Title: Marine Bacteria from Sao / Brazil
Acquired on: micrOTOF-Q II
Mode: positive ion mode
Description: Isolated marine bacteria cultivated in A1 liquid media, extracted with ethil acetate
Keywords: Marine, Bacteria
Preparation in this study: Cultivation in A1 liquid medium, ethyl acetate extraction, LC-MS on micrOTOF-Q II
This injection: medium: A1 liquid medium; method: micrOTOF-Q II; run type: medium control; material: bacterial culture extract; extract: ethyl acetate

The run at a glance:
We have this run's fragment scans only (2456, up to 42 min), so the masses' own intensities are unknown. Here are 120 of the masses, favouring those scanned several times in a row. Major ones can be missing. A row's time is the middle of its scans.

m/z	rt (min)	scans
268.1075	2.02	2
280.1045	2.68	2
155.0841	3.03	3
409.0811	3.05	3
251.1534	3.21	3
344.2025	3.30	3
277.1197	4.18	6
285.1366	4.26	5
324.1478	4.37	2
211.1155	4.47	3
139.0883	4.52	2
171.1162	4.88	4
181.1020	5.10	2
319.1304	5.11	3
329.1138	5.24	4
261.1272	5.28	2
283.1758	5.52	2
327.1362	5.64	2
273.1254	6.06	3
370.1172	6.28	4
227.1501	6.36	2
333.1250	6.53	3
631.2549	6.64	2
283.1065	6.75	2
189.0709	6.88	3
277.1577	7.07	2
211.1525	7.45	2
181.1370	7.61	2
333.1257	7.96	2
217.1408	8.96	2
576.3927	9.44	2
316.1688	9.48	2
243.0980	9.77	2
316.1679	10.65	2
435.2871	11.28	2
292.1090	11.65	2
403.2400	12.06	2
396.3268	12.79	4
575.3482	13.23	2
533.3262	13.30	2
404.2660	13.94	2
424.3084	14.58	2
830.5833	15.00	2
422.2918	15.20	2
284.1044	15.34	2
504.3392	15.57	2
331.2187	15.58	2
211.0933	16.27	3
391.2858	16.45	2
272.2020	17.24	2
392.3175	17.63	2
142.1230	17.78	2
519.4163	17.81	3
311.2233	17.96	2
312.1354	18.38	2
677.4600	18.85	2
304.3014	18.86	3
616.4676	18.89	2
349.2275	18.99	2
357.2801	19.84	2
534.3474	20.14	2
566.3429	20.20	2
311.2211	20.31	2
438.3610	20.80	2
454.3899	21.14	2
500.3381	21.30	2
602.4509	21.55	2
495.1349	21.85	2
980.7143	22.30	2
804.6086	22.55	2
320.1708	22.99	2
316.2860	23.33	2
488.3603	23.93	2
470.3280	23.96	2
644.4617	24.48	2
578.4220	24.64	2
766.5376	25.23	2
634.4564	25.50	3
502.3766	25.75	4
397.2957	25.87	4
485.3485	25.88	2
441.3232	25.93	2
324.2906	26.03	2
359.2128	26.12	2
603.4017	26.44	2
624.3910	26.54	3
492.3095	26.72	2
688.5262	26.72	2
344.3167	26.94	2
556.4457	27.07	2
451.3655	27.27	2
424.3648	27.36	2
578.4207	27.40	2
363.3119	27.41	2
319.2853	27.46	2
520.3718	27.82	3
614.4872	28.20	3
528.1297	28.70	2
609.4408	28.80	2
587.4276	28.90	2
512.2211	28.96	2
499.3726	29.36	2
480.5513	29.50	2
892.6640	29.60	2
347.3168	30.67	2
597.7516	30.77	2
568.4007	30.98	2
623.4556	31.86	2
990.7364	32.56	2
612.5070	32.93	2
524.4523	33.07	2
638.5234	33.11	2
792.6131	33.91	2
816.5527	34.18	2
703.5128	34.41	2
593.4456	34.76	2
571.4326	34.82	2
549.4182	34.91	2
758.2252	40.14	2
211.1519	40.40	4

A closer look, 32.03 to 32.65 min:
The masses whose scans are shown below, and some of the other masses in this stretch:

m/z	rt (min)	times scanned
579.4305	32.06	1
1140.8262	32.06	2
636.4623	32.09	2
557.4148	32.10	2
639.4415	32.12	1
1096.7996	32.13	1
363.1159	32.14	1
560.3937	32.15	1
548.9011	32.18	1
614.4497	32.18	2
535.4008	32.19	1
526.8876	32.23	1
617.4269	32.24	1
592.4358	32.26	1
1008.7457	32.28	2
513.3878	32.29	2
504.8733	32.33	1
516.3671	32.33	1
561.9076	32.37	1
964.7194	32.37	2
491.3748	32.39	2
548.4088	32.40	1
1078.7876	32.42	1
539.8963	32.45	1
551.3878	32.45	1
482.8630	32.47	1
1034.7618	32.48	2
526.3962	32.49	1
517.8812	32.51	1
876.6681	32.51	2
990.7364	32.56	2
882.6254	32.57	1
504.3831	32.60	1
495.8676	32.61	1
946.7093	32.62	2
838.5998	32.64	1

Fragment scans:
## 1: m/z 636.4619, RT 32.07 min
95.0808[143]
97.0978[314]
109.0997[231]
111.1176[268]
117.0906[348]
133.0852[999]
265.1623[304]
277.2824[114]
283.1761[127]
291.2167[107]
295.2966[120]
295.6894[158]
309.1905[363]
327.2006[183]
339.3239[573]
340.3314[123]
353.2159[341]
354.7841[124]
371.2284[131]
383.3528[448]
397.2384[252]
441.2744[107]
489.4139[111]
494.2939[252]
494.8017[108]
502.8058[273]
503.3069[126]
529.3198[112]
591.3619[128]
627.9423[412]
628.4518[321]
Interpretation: By mass alone: 111.1176 C8H15+. Candidate ion formulas, none certain: C33H67NO8P+, score 0.23. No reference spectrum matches.

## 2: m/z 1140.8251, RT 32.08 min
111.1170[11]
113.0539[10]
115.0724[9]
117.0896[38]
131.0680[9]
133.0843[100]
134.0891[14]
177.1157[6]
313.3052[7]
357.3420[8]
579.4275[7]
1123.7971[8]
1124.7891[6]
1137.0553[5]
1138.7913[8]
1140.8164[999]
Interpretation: [M+NH4]+ of C56H114O21; a weak lead is Polyethylene glycol cetyl ether, CCCCCCCCCCCCCCCCOCCOCCOCCOCCOCCOCCOCCOCCOCCOCCOCCOCCOCCOCCOCCOCCOCCOCCOCCOCCO or something close to it.
Peak formulas, by exact mass:
  m/z 1140.8164 precursor
  m/z 1124.7891 C55H114NO21+ (CH4 lost)
  m/z 1123.7971 C56H115O21+ (NH3 lost)
  m/z 133.0843 C6H13O3+
  m/z 131.0680 C6H11O3+
  m/z 117.0896 C6H13O2+
  m/z 111.1170 C8H15+

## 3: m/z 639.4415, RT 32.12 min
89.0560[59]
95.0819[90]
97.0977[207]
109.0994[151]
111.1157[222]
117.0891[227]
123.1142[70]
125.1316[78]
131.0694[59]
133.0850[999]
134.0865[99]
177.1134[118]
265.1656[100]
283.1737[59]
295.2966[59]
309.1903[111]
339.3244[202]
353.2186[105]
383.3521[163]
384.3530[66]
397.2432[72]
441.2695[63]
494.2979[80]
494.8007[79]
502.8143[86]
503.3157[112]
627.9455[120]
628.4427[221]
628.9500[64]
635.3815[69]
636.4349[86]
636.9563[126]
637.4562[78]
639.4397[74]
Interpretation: By mass alone: 125.1316 C9H17+, 111.1157 C8H15+. Formula: undetermined. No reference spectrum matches.

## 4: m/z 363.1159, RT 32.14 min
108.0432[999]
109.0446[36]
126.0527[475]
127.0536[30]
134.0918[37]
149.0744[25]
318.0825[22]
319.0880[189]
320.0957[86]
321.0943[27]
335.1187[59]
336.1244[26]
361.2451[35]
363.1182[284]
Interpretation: Candidate ion formulas, none certain: C12H19N4O9+, score 0.21. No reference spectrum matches.

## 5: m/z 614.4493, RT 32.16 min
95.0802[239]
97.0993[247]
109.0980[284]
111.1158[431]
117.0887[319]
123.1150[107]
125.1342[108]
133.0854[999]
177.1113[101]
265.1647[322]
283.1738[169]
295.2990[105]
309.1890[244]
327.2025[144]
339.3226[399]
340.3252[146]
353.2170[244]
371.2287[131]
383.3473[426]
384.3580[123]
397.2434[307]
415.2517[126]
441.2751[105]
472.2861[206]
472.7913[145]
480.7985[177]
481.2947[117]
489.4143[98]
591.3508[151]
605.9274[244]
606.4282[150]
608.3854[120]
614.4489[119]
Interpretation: Ion formula probably C30H64NO11+.
Peak formulas, by exact mass:
  m/z 614.4489 precursor
  m/z 489.4143 C28H57O6+
  m/z 415.2517 C18H39O10+
  m/z 397.2434 C18H37O9+
  m/z 371.2287 C16H35O9+
  m/z 353.2170 C16H33O8+
  m/z 309.1890 C14H29O7+
  m/z 295.2990 C20H39O+
  m/z 283.1738 C12H27O7+
  m/z 265.1647 C12H25O6+
  m/z 177.1113 C8H17O4+
  m/z 133.0854 C6H13O3+
  m/z 123.1150 C9H15+
  m/z 111.1158 C8H15+
  m/z 97.0993 C7H13+

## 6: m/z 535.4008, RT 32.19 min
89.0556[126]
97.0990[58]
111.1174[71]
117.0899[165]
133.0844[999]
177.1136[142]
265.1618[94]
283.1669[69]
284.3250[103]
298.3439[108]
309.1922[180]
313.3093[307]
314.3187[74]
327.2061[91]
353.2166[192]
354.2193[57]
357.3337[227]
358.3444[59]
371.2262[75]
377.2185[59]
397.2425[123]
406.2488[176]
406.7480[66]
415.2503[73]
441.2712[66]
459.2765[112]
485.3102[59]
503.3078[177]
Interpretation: Ion formula probably C32H55O6+.
Peak formulas, by exact mass:
  m/z 357.3337 C22H45O3+
  m/z 313.3093 C20H41O2+
  m/z 283.1669 C19H23O2+
  m/z 265.1618 C12H25O6+
  m/z 117.0899 C6H13O2+
  m/z 111.1174 C8H15+

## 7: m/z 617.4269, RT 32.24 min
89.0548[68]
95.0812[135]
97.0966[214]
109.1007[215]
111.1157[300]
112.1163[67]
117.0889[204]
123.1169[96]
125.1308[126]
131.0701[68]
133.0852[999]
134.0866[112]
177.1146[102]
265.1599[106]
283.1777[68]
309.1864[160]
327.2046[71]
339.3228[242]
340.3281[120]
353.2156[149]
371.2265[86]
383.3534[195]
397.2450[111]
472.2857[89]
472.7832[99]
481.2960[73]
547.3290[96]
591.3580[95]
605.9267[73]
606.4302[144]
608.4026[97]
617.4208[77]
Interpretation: By mass alone: 125.1308 C9H17+, 123.1169 C9H15+, 111.1157 C8H15+, 109.1007 C8H13+. Formula: undetermined. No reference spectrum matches.

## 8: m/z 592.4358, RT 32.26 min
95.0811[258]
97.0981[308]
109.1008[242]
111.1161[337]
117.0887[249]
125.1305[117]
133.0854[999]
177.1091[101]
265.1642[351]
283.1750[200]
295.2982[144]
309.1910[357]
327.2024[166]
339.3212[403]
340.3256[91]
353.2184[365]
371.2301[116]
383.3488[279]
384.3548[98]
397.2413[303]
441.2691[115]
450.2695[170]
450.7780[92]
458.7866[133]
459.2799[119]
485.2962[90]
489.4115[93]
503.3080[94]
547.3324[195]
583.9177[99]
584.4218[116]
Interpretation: By mass alone: 125.1305 C9H17+, 111.1161 C8H15+, 109.1008 C8H13+. Formula: undetermined. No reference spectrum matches.

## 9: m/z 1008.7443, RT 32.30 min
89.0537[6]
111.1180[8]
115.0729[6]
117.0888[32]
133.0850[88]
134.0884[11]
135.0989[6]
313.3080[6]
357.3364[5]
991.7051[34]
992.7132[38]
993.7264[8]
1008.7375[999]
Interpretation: Ion formula probably C50H106NO18+.
Peak formulas, by exact mass:
  m/z 1008.7375 precursor
  m/z 992.7132 C49H102NO18+ (CH4 lost)
  m/z 991.7051 C50H103O18+ (NH3 lost)
  m/z 357.3364 C22H45O3+
  m/z 313.3080 C20H41O2+
  m/z 133.0850 C6H13O3+

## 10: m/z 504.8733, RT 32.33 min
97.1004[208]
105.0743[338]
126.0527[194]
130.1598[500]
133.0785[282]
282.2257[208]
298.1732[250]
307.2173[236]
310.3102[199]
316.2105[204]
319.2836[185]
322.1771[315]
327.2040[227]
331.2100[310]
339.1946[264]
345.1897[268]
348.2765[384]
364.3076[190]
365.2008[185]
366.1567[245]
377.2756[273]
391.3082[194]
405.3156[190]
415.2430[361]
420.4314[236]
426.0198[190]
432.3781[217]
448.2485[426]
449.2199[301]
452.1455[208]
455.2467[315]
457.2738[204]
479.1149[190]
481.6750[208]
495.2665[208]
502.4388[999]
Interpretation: By mass alone: 130.1598 C8H20N+, 97.1004 C7H13+. Formula: undetermined. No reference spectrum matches.

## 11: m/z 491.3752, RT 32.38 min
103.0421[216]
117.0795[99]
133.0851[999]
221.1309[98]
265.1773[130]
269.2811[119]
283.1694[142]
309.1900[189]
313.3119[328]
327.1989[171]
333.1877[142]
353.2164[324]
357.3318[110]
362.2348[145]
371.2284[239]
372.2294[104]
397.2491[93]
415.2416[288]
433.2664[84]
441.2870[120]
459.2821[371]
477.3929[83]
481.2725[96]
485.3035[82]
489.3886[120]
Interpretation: Ion formula probably C30H51O5+.

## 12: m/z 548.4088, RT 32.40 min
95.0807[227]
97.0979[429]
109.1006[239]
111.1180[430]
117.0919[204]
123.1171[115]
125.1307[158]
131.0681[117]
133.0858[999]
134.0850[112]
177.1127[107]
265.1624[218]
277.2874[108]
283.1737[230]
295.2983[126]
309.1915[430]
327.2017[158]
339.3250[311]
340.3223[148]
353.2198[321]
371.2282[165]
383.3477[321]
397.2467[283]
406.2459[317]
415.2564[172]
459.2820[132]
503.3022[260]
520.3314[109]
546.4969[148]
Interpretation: By mass alone: 125.1307 C9H17+, 123.1171 C9H15+, 117.0919 C6H13O2+, 109.1006 C8H13+. Formula: undetermined. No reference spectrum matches.

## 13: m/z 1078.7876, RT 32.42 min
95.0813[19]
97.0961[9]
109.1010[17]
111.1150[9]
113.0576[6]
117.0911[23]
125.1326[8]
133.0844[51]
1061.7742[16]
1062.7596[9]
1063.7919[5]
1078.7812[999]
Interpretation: By mass alone: 125.1326 C9H17+, 111.1150 C8H15+, 109.1010 C8H13+. Formula: undetermined. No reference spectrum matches.

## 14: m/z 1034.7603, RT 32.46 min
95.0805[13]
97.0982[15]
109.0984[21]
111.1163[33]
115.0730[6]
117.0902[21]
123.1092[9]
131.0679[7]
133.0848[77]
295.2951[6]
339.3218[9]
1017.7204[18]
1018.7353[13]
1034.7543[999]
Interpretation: Ion formula probably C52H108NO18+.
Peak formulas, by exact mass:
  m/z 1034.7543 precursor
  m/z 1017.7204 C52H105O18+ (NH3 lost)
  m/z 339.3218 C22H43O2+
  m/z 133.0848 C6H13O3+
  m/z 117.0902 C6H13O2+
  m/z 111.1163 C8H15+
Ranked candidates for C52H104O18 [M+NH4]+:
  CCCCCCCCC=CCCCCCCCCOCCOCCOCCOCCOCCOCCOCCOCCOCCOCCOCCOCCOCCOCCOCCOCCOCCO (in silico), p=15%
  other, p=85%

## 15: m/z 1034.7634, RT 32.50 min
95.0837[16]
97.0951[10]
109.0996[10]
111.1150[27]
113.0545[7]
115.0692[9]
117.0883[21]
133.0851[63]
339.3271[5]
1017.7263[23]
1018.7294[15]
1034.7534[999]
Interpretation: Ion formula probably C52H108NO18+.
Peak formulas, by exact mass:
  m/z 1034.7534 precursor
  m/z 1017.7263 C52H105O18+ (NH3 lost)
  m/z 339.3271 C22H43O2+
  m/z 133.0851 C6H13O3+
  m/z 111.1150 C8H15+
  m/z 109.0996 C8H13+
  m/z 95.0837 C7H11+
Ranked candidates for C52H104O18 [M+NH4]+:
  CCCCCCCCC=CCCCCCCCCOCCOCCOCCOCCOCCOCCOCCOCCOCCOCCOCCOCCOCCOCCOCCOCCOCCO (in silico), p=15%
  other, p=85%

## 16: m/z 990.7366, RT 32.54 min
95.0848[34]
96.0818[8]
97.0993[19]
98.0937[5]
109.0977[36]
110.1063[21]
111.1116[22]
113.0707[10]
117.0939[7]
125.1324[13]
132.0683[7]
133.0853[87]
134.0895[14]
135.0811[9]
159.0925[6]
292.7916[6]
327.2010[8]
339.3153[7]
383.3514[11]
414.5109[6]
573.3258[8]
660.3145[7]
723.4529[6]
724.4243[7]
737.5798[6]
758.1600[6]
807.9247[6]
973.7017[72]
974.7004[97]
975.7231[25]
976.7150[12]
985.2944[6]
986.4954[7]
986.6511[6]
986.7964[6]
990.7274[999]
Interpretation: Mass differences fit NH3 to 973.7017. By mass alone: 125.1324 C9H17+, 113.0707 C5H9N2O+, 97.0993 C7H13+, 96.0818 C6H10N+. Formula: undetermined. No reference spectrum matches.

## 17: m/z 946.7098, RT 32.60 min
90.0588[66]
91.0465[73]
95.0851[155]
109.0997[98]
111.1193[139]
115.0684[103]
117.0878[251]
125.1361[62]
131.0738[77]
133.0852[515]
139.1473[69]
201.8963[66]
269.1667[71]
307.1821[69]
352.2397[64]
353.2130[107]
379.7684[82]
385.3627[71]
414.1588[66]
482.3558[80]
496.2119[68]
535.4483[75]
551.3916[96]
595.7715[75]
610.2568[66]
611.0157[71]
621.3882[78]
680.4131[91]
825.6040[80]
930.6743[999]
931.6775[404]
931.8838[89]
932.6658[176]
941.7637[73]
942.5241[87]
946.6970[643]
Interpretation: By mass alone: 139.1473 C10H19+, 95.0851 C7H11+. Formula: undetermined. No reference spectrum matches.

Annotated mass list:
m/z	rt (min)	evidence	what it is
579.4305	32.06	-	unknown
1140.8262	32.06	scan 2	tentatively Polyethylene glycol cetyl ether or an isomer, C56H114O21 [M+NH4]+, usually a lab contaminant
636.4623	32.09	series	likely an ethoxylated polymer, one of a series 44.026 Da apart in neutral mass
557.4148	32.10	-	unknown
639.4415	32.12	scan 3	unknown
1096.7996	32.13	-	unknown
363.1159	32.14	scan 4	unknown
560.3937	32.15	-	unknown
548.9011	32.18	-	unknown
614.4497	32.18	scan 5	tentatively C30H64NO11+
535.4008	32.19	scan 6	tentatively C32H55O6+
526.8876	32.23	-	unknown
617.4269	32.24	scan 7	unknown
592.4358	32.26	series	likely an ethoxylated polymer, one of a series 44.026 Da apart in neutral mass
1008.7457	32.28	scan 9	tentatively C50H106NO18+
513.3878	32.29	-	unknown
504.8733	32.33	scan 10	unknown
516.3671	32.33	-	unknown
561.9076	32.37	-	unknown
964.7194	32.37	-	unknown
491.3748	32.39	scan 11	tentatively C30H51O5+
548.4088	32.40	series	likely an ethoxylated polymer, one of a series 44.026 Da apart in neutral mass
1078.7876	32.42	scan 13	unknown
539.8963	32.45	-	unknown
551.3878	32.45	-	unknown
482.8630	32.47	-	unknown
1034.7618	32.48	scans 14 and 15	tentatively C52H108NO18+
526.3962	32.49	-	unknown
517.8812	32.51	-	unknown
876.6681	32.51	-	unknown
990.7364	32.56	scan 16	unknown
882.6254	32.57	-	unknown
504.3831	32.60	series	likely an ethoxylated polymer, one of a series 44.026 Da apart in neutral mass
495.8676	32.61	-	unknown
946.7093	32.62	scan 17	unknown
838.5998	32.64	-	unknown